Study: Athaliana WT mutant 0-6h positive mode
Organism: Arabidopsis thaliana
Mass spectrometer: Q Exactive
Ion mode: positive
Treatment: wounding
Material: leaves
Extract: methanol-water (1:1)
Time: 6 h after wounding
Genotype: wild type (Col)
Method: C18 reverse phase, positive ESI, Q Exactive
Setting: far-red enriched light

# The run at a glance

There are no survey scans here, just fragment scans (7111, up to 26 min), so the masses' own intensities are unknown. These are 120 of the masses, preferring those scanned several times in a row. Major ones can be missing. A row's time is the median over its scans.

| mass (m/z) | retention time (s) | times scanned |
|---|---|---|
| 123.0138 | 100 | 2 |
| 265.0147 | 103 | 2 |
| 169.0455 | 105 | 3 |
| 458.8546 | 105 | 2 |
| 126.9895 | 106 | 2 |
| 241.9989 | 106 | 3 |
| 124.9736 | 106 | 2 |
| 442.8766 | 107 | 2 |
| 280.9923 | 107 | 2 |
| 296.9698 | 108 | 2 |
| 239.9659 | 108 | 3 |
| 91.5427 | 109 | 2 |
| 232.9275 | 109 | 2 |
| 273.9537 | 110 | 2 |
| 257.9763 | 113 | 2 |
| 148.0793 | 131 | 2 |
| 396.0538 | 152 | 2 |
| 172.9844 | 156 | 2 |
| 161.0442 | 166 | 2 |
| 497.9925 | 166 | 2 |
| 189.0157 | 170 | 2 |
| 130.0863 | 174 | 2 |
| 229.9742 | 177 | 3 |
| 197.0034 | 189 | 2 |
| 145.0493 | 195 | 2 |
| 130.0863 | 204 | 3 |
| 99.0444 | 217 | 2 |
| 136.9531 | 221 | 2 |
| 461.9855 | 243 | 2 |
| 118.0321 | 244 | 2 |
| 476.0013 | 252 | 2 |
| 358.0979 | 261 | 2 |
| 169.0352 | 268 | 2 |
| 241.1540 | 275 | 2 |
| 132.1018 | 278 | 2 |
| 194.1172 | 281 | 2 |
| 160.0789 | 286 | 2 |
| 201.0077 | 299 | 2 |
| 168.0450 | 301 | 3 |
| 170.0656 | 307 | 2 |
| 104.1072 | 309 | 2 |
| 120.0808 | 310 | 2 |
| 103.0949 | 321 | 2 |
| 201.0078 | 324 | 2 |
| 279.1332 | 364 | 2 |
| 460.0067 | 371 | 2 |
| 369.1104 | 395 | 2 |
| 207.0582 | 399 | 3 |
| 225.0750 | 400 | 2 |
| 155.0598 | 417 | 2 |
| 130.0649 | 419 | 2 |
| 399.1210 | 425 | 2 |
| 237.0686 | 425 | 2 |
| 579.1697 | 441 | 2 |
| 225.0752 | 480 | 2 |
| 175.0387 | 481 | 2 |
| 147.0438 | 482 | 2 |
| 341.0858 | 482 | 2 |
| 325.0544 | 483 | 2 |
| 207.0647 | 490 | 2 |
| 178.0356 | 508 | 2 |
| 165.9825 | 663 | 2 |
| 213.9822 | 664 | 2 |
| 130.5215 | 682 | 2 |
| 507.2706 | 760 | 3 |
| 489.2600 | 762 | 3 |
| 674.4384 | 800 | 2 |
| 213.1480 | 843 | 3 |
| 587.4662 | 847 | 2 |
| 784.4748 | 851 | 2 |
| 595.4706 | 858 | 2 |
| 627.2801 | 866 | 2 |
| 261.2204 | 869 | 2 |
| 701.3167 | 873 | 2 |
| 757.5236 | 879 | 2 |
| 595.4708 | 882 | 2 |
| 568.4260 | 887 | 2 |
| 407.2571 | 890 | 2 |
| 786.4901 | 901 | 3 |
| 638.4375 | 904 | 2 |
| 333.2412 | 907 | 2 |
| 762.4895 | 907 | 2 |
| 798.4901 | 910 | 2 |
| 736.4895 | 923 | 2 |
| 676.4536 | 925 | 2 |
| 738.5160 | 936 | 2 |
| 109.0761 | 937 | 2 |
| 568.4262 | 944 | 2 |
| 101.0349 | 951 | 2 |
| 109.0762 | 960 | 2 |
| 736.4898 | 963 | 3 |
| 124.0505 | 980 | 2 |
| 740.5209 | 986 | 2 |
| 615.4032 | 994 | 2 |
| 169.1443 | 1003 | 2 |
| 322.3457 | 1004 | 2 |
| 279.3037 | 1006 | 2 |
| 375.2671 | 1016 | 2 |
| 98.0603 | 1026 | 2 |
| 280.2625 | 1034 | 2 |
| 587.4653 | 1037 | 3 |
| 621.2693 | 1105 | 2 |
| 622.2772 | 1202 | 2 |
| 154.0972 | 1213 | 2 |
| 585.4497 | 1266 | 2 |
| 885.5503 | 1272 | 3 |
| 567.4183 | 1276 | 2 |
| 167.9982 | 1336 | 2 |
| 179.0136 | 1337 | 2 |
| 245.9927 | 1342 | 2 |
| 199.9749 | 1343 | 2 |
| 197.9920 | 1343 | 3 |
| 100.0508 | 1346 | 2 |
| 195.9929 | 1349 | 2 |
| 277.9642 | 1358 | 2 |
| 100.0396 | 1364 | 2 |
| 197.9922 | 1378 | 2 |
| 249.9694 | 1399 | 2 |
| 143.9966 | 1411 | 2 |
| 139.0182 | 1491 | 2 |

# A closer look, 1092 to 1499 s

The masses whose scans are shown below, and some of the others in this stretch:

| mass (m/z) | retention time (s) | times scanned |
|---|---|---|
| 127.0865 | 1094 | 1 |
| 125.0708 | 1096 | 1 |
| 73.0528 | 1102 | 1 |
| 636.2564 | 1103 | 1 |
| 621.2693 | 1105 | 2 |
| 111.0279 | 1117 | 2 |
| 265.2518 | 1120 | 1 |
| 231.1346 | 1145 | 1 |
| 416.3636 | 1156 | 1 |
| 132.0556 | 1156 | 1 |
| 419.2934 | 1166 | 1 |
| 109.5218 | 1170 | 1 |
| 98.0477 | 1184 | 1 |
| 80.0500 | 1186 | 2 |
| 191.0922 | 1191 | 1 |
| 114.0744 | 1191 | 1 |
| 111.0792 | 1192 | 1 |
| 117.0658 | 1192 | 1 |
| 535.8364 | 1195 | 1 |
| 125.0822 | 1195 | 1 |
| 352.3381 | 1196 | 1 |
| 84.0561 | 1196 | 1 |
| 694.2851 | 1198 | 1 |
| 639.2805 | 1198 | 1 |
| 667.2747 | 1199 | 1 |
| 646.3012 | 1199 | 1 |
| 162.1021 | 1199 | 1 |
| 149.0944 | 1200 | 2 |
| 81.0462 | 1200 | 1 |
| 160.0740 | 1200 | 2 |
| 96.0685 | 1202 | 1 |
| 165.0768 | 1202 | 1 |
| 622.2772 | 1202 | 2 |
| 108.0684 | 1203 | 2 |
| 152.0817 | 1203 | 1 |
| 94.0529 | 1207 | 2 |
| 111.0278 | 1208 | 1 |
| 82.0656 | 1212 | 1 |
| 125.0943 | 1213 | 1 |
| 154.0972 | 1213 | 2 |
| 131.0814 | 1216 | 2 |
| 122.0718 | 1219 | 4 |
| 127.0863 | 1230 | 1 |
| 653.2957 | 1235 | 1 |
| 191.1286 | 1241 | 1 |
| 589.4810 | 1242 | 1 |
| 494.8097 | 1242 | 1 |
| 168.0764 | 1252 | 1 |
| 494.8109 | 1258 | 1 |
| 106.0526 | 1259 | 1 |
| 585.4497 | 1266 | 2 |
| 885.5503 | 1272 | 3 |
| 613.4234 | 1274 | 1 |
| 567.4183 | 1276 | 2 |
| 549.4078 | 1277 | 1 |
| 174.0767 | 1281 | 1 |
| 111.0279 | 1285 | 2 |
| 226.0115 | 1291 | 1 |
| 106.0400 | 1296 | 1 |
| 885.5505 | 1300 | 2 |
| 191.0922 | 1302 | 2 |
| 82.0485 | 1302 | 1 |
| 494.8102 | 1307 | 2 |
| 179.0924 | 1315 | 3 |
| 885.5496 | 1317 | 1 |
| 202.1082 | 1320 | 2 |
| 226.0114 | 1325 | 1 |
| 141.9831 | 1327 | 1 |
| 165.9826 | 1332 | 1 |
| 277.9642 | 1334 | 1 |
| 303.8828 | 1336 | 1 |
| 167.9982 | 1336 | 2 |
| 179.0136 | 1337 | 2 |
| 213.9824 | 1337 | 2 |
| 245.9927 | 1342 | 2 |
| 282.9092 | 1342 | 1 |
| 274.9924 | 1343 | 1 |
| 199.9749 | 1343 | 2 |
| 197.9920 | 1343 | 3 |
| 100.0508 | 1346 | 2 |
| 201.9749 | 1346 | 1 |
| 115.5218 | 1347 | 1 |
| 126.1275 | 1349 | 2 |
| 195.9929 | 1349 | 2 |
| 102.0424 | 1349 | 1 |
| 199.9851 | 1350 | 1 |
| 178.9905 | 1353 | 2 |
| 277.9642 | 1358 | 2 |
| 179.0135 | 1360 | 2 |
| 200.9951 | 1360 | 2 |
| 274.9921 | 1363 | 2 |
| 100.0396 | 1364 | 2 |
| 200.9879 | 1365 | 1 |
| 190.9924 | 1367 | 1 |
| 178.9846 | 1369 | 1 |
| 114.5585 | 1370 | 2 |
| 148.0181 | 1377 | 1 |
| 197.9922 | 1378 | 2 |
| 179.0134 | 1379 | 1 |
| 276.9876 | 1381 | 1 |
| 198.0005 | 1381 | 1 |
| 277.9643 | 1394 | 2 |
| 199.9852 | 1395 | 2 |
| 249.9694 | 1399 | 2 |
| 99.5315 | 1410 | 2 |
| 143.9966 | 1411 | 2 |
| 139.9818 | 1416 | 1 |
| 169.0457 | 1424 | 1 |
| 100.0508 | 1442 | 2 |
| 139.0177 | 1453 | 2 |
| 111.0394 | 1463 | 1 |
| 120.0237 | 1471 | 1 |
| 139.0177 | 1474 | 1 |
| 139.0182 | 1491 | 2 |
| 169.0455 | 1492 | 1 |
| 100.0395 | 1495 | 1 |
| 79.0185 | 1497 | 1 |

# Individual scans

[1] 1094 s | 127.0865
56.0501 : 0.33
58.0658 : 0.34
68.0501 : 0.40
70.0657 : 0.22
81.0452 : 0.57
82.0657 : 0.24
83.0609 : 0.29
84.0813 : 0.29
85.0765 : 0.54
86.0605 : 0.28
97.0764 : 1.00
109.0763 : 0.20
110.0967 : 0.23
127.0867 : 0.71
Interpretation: Likely formula C6H10N2O ([M+H]+, ion C6H11N2O+).
Annotated peaks:
  56.0501 C3H6N+ (C3H5NO lost)
  58.0658 C3H8N+ (C3H3NO lost)
  68.0501 C4H6N+ (C2H5NO lost)
  70.0657 C4H8N+ (C2H3NO lost)
  81.0452 C4H5N2+ (C2H6O lost)
  82.0657 C5H8N+ (CH3NO lost)
  83.0609 C4H7N2+ (C2H4O lost)
  84.0813 C5H10N+ (HNCO lost)
  85.0765 C4H9N2+ (C2H2O lost)
  86.0605 C4H8NO+ (C2H3N lost)
  97.0764 C5H9N2+ (CH2O lost)
  109.0763 C6H9N2+ (H2O lost)
  127.0867 C6H11N2O+ (precursor)

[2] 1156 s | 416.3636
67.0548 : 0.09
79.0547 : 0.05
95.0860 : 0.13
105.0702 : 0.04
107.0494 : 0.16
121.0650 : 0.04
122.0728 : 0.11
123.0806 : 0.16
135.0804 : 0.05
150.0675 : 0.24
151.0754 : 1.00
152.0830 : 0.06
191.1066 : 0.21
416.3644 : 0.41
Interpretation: By mass alone: 107.0494 C7H7O+, 95.0860 C7H11+, 67.0548 C5H7+. Formula: undetermined. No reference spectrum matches.

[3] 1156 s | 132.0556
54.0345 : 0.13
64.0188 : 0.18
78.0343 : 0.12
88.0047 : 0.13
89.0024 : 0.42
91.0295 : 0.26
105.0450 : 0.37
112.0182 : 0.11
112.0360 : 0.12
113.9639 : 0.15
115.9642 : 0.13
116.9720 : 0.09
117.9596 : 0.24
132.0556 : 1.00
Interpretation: Composition C7H6N3+; not identified further.

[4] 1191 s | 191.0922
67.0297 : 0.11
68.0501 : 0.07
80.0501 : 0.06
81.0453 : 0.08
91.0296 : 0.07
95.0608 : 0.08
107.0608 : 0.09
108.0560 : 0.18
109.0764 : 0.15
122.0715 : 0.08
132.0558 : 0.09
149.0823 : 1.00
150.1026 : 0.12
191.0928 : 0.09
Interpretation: Likely formula C9H10N4O ([M+H]+, ion C9H11N4O+).
Annotated peaks:
  67.0297 C3H3N2+ (C6H8N2O lost)
  68.0501 C4H6N+ (C5H5N3O lost)
  80.0501 C5H6N+ (C4H5N3O lost)
  81.0453 C4H5N2+ (C5H6N2O lost)
  91.0296 C5H3N2+ (C4H8N2O lost)
  95.0608 C5H7N2+ (C4H4N2O lost)
  107.0608 C6H7N2+ (C3H4N2O lost)
  108.0560 C5H6N3+ (C4H5NO lost)
  109.0764 C6H9N2+ (C3H2N2O lost)
  122.0715 C6H8N3+ (C3H3NO lost)
  132.0558 C7H6N3+ (C2H5NO lost)
  149.0823 C7H9N4+ (C2H2O lost)
  191.0928 C9H11N4O+ (precursor)

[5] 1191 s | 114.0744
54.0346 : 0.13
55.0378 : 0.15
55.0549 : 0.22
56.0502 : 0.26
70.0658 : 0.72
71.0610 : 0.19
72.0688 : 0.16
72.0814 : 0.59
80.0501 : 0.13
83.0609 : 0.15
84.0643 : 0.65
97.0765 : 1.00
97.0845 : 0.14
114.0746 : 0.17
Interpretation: Mass differences fit CH2O to 84.0643. Formula: undetermined. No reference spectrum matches.

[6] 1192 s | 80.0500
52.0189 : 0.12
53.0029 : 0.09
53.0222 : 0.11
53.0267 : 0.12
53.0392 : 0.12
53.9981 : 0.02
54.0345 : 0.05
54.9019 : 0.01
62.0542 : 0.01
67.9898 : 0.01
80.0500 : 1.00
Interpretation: Mass differences fit HCN to 53.0392, C2H4 to 52.0189. By mass alone: 54.0345 C3H4N+, 53.0392 C4H5+, 52.0189 C3H2N+. Formula: undetermined. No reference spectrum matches.

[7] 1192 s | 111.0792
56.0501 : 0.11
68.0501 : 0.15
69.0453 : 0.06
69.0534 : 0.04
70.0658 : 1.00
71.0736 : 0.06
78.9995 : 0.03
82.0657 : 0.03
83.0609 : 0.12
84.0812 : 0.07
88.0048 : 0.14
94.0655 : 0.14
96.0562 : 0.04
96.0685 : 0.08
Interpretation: By mass alone: 83.0609 C4H7N2+, 70.0658 C4H8N+, 69.0453 C3H5N2+, 68.0501 C4H6N+, 56.0501 C3H6N+. Formula: undetermined. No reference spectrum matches.

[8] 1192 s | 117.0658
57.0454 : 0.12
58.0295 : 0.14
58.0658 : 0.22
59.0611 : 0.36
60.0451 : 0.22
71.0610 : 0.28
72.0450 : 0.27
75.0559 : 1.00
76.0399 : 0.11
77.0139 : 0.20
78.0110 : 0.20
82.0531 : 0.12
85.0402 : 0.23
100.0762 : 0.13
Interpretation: Likely formula C4H8N2O2 ([M+H]+, ion C4H9N2O2+).
Annotated peaks:
  57.0454 C2H5N2+ (C2H4O2 lost)
  58.0295 C2H4NO+ (C2H5NO lost)
  58.0658 C3H8N+ (CHNO2 lost)
  59.0611 C2H7N2+ (C2H2O2 lost)
  60.0451 C2H6NO+ (C2H3NO lost)
  71.0610 C3H7N2+ (CH2O2 lost)
  72.0450 C3H6NO+ (CH3NO lost)
  75.0559 C2H7N2O+ (C2H2O lost)
  76.0399 C2H6NO2+ (C2H3N lost)
  85.0402 C3H5N2O+ (CH4O lost)
Possible structures for C4H8N2O2 [M+H]+ (probability):
  CC(=O)NNC(C)=O: 0.13
  N-Acetylglycinamide, CC(=O)NCC(N)=O: 0.04
  other: 0.83

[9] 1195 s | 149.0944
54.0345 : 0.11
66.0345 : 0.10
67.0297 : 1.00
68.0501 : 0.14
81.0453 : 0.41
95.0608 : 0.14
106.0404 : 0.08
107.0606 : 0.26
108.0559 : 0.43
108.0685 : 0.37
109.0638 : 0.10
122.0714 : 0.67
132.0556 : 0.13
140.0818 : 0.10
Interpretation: By mass alone: 122.0714 C6H8N3+, 108.0559 C5H6N3+, 107.0606 C6H7N2+, 106.0404 C5H4N3+, 95.0608 C5H7N2+, 81.0453 C4H5N2+. Formula: undetermined. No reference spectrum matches.

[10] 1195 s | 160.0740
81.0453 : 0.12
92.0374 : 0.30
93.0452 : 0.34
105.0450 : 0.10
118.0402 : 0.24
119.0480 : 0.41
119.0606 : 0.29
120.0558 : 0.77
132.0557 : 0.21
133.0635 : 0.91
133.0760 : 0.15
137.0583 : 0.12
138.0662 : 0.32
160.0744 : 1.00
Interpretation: Mass differences fit HCN to 133.0635. By mass alone: 132.0557 C7H6N3+, 120.0558 C6H6N3+, 119.0606 C7H7N2+, 118.0402 C6H4N3+, 105.0450 C6H5N2+, 93.0452 C5H5N2+, 81.0453 C4H5N2+. Formula: undetermined. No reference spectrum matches.

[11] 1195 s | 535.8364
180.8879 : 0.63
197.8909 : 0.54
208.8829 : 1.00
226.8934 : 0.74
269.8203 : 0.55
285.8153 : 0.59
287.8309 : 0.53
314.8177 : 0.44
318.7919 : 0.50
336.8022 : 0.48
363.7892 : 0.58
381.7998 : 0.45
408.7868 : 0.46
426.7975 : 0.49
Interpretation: Likely inorganic or metal-containing ion.

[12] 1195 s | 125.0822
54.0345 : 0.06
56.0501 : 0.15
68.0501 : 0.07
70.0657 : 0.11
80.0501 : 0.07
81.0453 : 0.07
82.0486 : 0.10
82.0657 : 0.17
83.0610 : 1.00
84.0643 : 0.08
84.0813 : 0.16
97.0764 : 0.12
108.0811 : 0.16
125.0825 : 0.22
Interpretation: Candidate ion formulas, none certain: C5H9N4+ 0.80. Top candidate: [M+H]+ of C5H8N4. Assuming C5H9N4+: fragments: 83.0610 C4H7N2+, 81.0453 C4H5N2+, 70.0657 C4H8N+, 68.0501 C4H6N+, 56.0501 C3H6N+, 54.0345 C3H4N+. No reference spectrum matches.

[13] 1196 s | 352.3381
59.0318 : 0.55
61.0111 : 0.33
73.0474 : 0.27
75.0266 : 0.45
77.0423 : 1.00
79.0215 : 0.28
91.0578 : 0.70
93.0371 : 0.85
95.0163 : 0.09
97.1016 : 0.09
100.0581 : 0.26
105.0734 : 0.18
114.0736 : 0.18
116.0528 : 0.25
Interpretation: By mass alone: 97.1016 C7H13+. Formula: undetermined. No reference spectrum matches.

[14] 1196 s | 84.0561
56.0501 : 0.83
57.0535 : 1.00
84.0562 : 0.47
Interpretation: Likely formula C3H5N3 ([M+H]+, ion C3H6N3+).

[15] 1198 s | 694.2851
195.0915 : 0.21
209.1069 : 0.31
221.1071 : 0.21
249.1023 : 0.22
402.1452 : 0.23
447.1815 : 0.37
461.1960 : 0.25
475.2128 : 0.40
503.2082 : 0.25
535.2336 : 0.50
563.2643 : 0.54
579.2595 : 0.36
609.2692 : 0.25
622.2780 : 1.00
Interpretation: Formula: undetermined. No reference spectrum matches.

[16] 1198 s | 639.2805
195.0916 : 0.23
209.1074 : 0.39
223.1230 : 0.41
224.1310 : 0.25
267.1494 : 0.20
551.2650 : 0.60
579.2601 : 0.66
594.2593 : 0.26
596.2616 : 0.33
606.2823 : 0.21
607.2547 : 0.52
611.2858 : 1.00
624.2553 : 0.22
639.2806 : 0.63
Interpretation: Likely formula C36H38N4O7 ([M+H]+, ion C36H39N4O7+). Class: Tetrapyrroles and derivatives.
Annotated peaks:
  195.0916 C13H11N2+
  209.1074 C14H13N2+
  223.1230 C15H15N2+
  224.1310 C15H16N2+•
  267.1494 C17H19N2O+
  579.2601 C34H35N4O5+ (C2H4O2 lost)
  594.2593 C35H36N3O6+ (CH3NO lost)
  607.2547 C35H35N4O6+ (CH4O lost)
  611.2858 C35H39N4O6+ (CO lost)
  639.2806 C36H39N4O7+ (precursor)

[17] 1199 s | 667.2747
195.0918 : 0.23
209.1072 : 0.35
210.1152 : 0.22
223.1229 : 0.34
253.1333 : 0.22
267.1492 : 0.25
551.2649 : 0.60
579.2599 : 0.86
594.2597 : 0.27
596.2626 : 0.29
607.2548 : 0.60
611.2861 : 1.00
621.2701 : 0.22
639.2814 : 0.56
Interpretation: Tentative composition C37H39N4O8+. A better scan would help confirm this.
Annotated peaks:
  195.0918 C13H11N2+
  209.1072 C14H13N2+
  210.1152 C14H14N2+•
  223.1229 C15H15N2+
  253.1333 C16H17N2O+
  267.1492 C17H19N2O+
  594.2597 C35H36N3O6+ (C2H3NO2 lost)
  596.2626 C34H36N4O6+•
  607.2548 C35H35N4O6+ (C2H4O2 lost)
  611.2861 C35H39N4O6+ (C2O2 lost)
  621.2701 C36H37N4O6+ (CH2O2 lost)
  639.2814 C36H39N4O7+ (CO lost)

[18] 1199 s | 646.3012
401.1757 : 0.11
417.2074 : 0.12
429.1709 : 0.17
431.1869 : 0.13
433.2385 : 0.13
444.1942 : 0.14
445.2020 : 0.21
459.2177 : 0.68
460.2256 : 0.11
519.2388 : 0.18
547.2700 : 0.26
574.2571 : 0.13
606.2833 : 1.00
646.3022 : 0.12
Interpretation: Candidate ion formulas, none certain: C37H44NO9+ 0.17. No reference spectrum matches.

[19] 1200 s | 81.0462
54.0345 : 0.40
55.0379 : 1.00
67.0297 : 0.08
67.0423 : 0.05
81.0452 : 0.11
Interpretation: Likely formula C4H4N2 ([M+H]+, ion C4H5N2+). Much of the strong signal is not assigned to this ion.

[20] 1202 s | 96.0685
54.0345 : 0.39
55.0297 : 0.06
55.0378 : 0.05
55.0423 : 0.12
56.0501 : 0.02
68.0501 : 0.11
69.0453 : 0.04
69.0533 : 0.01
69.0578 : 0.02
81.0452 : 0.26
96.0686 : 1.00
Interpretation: By mass alone: 81.0452 C4H5N2+, 69.0453 C3H5N2+, 68.0501 C4H6N+, 55.0297 C2H3N2+, 54.0345 C3H4N+. Formula: undetermined. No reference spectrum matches.

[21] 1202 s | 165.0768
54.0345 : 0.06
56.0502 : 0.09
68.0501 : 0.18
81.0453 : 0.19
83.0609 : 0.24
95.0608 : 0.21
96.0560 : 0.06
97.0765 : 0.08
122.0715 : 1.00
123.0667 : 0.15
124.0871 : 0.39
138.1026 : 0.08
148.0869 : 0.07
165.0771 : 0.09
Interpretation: Likely formula C7H8N4O ([M+H]+, ion C7H9N4O+).
Annotated peaks:
  54.0345 C3H4N+ (C4H5N3O lost)
  56.0502 C3H6N+ (C4H3N3O lost)
  68.0501 C4H6N+ (C3H3N3O lost)
  81.0453 C4H5N2+ (C3H4N2O lost)
  83.0609 C4H7N2+ (C3H2N2O lost)
  95.0608 C5H7N2+ (C2H2N2O lost)
  96.0560 C4H6N3+ (C3H3NO lost)
  97.0765 C5H9N2+ (C2N2O lost)
  122.0715 C6H8N3+ (HNCO lost)
  123.0667 C5H7N4+ (C2H2O lost)
  165.0771 C7H9N4O+ (precursor)

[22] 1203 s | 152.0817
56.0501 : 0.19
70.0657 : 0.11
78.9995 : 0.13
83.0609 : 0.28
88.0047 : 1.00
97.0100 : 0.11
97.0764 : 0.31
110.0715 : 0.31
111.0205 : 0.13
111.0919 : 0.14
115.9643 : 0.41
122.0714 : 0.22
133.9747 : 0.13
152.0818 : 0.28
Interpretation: Composition C7H10N3O+; not identified further. This ion alone may not settle the call.

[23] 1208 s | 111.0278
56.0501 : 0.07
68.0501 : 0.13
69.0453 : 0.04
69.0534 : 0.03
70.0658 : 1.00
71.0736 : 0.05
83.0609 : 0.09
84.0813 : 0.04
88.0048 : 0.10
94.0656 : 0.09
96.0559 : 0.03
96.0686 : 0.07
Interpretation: By mass alone: 56.0501 C3H6N+. Formula: undetermined. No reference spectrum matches.

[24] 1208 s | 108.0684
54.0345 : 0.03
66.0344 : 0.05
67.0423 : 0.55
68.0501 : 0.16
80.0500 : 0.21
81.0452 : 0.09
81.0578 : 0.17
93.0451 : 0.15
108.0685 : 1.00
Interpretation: Mass differences fit HCN to 81.0578. By mass alone: 93.0451 C5H5N2+, 81.0452 C4H5N2+, 80.0500 C5H6N+, 68.0501 C4H6N+, 66.0344 C4H4N+, 54.0345 C3H4N+. Formula: undetermined. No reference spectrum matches.

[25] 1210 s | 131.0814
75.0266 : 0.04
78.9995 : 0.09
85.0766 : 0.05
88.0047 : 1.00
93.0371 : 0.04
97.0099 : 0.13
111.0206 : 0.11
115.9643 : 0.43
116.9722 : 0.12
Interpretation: Tentative composition C5H11N2O2+. This spectrum alone may not be enough to confirm it. Much of the strong signal is not assigned to this ion.

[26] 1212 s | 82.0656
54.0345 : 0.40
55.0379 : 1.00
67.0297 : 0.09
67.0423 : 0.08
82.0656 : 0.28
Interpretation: Likely formula C5H7N ([M+H]+, ion C5H8N+).

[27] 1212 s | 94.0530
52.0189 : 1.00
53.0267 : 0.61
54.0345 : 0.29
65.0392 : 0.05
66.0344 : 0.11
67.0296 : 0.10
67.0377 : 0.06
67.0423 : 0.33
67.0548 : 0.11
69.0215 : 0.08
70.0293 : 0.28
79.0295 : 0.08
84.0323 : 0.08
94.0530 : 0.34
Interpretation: Mass differences fit HCN to 67.0423. By mass alone: 79.0295 C4H3N2+, 67.0296 C3H3N2+, 66.0344 C4H4N+, 65.0392 C5H5+, 54.0345 C3H4N+, 52.0189 C3H2N+. Formula: undetermined. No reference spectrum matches.

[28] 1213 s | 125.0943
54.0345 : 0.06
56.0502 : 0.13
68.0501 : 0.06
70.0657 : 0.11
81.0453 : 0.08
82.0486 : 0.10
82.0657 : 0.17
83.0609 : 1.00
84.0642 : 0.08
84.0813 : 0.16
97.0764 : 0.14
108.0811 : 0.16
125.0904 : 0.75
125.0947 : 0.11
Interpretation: By mass alone: 97.0764 C5H9N2+, 84.0813 C5H10N+, 83.0609 C4H7N2+, 82.0657 C5H8N+, 81.0453 C4H5N2+, 70.0657 C4H8N+, 68.0501 C4H6N+, 56.0502 C3H6N+, 54.0345 C3H4N+. Formula: undetermined. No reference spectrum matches.

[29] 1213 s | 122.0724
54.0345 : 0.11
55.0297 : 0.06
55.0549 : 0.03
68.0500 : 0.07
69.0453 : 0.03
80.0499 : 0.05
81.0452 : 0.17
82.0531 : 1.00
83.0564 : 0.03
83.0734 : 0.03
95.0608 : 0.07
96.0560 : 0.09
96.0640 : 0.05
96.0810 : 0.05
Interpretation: Likely formula C6H7N3 ([M+H]+, ion C6H8N3+).
Annotated peaks:
  54.0345 C3H4N+ (C3H4N2 lost)
  55.0297 C2H3N2+ (C4H5N lost)
  68.0500 C4H6N+ (C2H2N2 lost)
  80.0499 C5H6N+ (CH2N2 lost)
  81.0452 C4H5N2+ (C2H3N lost)
  95.0608 C5H7N2+ (HCN lost)
  96.0560 C4H6N3+ (C2H2 lost)

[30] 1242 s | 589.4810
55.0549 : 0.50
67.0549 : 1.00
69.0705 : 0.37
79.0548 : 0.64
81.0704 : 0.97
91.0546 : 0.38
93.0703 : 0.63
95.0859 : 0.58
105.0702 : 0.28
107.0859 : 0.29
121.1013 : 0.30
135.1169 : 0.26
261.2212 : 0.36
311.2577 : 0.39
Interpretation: Tentative composition C37H65O5+.
Annotated peaks:
  55.0549 C4H7+
  67.0549 C5H7+
  69.0705 C5H9+
  79.0548 C6H7+
  81.0704 C6H9+
  91.0546 C7H7+
  93.0703 C7H9+
  95.0859 C7H11+
  105.0702 C8H9+
  107.0859 C8H11+
  121.1013 C9H13+
  135.1169 C10H15+
  261.2212 C18H29O+
  311.2577 C19H35O3+

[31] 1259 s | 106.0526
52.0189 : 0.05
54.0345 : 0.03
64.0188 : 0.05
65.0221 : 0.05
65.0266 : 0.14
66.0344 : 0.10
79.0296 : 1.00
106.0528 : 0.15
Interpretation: By mass alone: 79.0296 C4H3N2+, 66.0344 C4H4N+, 52.0189 C3H2N+. Formula: undetermined. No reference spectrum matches.

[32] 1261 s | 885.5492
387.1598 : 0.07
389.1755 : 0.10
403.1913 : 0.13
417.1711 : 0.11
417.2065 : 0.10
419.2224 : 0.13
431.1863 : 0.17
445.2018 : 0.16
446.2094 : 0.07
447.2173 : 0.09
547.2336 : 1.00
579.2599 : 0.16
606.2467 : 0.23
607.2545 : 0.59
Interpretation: [M+H]+ of C55H72N4O6; a weak lead is Pheophytin-b, C=Cc1c(C)c2cc3nc(c4c5[nH]c(cc6nc(cc1[nH]2)C(C=O)=C6CC)c(C)c5C(=O)C4C(=O)OC)C(CCC(=O)OCC=C(C)CCCC(C)CCCC(C)CCCC(C)C)C3C or something close to it. Class: Tetrapyrroles and derivatives.
Annotated peaks:
  387.1598 C25H23O4+
  417.2065 C27H29O4+
  446.2094 C26H28N3O4+
  547.2336 C33H31N4O4+
  579.2599 C34H35N4O5+
  606.2467 C35H34N4O6+•
  607.2545 C35H35N4O6+

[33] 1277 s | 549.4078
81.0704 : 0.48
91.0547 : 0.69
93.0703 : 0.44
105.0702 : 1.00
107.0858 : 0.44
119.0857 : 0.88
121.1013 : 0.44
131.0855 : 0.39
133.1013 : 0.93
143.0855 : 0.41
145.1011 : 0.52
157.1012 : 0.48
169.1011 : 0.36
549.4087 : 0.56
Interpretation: Tentative composition C40H53O+.
Annotated peaks:
  81.0704 C6H9+
  91.0547 C7H7+
  93.0703 C7H9+
  105.0702 C8H9+
  107.0858 C8H11+
  119.0857 C9H11+
  121.1013 C9H13+
  131.0855 C10H11+
  133.1013 C10H13+
  143.0855 C11H11+
  145.1011 C11H13+
  157.1012 C12H13+
  169.1011 C13H13+
  549.4087 C40H53O+ (precursor)

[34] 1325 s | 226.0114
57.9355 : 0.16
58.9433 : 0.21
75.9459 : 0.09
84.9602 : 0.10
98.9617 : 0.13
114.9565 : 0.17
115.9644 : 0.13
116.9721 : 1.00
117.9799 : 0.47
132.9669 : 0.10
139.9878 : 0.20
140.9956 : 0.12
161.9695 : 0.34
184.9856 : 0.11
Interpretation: Likely inorganic or metal-containing ion.

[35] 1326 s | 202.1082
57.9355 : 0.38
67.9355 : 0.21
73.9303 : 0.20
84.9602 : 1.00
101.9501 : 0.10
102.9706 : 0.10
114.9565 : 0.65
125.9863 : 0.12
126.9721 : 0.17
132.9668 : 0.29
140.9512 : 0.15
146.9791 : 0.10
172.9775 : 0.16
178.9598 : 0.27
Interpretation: Composition C10H12N5+; not identified further. A better scan would help confirm this. Much of the strong signal is not assigned to this ion.

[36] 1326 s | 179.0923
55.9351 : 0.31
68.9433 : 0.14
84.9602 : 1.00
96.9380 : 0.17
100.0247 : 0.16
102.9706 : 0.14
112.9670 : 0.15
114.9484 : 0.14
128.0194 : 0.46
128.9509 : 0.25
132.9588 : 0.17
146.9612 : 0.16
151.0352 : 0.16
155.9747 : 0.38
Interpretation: Composition C8H11N4O+; not identified further. A better scan would help confirm this. Much of the strong signal is not assigned to this ion.

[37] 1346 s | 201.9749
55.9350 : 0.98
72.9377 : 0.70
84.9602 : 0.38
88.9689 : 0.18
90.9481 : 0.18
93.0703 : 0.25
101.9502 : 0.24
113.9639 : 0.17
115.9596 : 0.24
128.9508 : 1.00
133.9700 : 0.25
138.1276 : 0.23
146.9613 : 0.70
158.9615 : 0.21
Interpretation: Likely inorganic or metal-containing ion.

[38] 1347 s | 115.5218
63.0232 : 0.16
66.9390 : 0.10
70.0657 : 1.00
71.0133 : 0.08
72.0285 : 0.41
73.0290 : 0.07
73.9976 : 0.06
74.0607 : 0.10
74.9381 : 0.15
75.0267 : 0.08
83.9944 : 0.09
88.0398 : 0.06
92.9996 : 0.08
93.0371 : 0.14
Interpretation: Formula: undetermined. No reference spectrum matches.

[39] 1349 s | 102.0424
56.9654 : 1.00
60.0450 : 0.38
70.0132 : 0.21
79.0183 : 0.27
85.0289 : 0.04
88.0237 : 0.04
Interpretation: By mass alone: 60.0450 C2H6NO+. Formula: undetermined. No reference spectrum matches.

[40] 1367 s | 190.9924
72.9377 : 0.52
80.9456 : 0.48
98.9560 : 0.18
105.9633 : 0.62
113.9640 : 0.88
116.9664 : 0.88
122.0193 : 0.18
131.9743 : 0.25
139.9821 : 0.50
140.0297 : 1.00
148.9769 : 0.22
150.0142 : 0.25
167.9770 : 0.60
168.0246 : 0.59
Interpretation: Likely inorganic or metal-containing ion.

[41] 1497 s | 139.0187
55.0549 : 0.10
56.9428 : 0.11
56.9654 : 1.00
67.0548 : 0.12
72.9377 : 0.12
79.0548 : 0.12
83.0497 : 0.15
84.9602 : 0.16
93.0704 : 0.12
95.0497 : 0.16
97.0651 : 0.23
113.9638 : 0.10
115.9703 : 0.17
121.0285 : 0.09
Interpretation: Formula: undetermined. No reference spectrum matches.

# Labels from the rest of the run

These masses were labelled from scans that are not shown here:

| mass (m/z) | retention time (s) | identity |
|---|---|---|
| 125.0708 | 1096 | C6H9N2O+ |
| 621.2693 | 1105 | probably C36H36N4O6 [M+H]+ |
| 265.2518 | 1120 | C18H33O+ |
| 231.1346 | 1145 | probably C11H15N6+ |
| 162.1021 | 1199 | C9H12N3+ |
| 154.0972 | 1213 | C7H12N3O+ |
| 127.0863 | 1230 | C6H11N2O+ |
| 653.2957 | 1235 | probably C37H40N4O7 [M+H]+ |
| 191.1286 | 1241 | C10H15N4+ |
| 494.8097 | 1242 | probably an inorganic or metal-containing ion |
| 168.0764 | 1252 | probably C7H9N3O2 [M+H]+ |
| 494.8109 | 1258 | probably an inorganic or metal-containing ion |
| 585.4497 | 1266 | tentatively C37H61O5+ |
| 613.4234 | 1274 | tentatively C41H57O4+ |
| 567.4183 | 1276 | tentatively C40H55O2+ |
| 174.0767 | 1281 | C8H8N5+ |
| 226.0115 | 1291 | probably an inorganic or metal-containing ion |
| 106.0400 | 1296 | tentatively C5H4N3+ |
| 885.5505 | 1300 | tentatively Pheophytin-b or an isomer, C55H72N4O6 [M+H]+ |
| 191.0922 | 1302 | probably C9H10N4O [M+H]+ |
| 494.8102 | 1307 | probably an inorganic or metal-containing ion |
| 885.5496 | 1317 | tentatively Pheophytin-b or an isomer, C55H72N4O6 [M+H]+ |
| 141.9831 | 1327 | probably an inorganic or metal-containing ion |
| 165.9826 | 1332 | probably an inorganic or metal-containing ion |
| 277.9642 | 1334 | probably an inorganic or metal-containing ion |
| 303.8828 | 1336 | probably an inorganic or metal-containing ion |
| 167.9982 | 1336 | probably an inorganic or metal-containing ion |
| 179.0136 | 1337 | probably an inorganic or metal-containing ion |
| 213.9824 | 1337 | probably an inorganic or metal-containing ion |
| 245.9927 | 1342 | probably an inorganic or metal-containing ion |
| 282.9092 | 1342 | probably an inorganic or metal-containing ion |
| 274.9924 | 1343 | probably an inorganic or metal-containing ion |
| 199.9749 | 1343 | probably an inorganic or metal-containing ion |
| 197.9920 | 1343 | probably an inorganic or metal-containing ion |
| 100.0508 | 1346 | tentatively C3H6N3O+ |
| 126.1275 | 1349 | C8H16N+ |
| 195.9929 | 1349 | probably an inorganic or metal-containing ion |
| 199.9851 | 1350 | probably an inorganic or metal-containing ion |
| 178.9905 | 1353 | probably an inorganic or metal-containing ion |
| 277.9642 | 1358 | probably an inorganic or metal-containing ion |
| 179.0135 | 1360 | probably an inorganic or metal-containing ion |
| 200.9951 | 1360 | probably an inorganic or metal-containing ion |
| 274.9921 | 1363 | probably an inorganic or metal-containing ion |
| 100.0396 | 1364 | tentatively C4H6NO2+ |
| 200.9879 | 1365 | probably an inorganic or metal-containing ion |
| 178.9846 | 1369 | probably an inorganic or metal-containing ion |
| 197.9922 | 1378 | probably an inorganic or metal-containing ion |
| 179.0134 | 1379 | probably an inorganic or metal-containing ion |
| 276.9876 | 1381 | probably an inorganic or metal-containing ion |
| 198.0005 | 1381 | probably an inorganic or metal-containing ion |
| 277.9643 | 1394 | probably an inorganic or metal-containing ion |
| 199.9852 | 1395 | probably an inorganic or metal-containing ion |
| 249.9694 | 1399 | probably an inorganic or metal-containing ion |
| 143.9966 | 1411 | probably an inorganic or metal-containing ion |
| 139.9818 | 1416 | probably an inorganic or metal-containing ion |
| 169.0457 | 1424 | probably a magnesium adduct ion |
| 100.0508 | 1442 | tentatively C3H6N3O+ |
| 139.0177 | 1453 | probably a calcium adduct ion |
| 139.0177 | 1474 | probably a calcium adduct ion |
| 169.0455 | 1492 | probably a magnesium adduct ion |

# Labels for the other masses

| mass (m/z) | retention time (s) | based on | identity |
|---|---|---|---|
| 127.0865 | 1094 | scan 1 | probably C6H10N2O [M+H]+ |
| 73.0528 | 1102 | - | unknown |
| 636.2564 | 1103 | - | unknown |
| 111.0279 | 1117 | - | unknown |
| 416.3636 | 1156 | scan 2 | unknown |
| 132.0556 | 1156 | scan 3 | probably C7H6N3+ |
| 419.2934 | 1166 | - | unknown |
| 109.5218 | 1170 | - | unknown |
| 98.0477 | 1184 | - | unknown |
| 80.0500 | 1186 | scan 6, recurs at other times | unknown (perhaps background, or a peak's tail) |
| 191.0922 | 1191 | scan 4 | probably C9H10N4O [M+H]+ |
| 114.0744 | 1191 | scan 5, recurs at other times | unknown (perhaps background, or a peak's tail) |
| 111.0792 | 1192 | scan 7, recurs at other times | unknown (perhaps background, or a peak's tail) |
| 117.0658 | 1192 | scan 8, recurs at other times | probably C4H8N2O2 [M+H]+ (perhaps background, or a peak's tail) |
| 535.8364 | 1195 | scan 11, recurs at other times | probably an inorganic or metal-containing ion (perhaps background, or a peak's tail) |
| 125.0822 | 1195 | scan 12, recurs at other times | unknown (perhaps background, or a peak's tail) |
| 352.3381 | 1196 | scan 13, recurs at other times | unknown (perhaps background, or a peak's tail) |
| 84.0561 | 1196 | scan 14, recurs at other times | probably C3H5N3 [M+H]+ (perhaps background, or a peak's tail) |
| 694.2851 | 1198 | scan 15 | unknown |
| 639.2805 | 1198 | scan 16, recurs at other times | probably C36H38N4O7 [M+H]+ (perhaps background, or a peak's tail) |
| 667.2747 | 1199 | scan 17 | tentatively C37H39N4O8+ |
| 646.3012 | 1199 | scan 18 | unknown |
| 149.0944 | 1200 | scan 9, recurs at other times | unknown (perhaps background, or a peak's tail) |
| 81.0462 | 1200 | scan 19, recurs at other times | probably C4H4N2 [M+H]+ (the spectrum may be mixed) (perhaps background, or a peak's tail) |
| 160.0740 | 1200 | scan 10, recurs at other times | unknown (perhaps background, or a peak's tail) |
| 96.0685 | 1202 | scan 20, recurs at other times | unknown (perhaps background, or a peak's tail) |
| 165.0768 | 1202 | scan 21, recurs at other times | probably C7H8N4O [M+H]+ (perhaps background, or a peak's tail) |
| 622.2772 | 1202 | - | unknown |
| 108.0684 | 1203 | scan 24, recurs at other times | unknown (perhaps background, or a peak's tail) |
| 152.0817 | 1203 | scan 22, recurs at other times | probably C7H10N3O+ (perhaps background, or a peak's tail) |
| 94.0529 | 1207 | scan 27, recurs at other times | unknown (perhaps background, or a peak's tail) |
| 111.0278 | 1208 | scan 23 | unknown |
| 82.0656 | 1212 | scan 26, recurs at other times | probably C5H7N [M+H]+ (perhaps background, or a peak's tail) |
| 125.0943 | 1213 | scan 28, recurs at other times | unknown (perhaps background, or a peak's tail) |
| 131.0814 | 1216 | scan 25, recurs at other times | tentatively C5H11N2O2+ (the spectrum may be mixed) (perhaps background, or a peak's tail) |
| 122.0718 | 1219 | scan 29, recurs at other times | probably C6H7N3 [M+H]+ (perhaps background, or a peak's tail) |
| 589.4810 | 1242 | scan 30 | tentatively C37H65O5+ |
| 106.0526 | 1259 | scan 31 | unknown |
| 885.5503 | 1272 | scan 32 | tentatively Pheophytin-b or an isomer, C55H72N4O6 [M+H]+ |
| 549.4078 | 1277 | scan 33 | tentatively C40H53O+ |
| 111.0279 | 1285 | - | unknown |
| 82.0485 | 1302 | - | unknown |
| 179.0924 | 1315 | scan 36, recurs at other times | probably C8H11N4O+ (the spectrum may be mixed) (perhaps background, or a peak's tail) |
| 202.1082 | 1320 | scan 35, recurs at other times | probably C10H12N5+ (the spectrum may be mixed) (perhaps background, or a peak's tail) |
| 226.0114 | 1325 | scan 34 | probably an inorganic or metal-containing ion |
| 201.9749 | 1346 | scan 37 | probably an inorganic or metal-containing ion |
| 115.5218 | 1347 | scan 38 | unknown |
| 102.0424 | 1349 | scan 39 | unknown |
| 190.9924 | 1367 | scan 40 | probably an inorganic or metal-containing ion |
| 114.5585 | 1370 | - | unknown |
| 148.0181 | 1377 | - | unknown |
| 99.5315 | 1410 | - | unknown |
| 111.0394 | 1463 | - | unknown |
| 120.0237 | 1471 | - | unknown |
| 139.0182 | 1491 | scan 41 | unknown |
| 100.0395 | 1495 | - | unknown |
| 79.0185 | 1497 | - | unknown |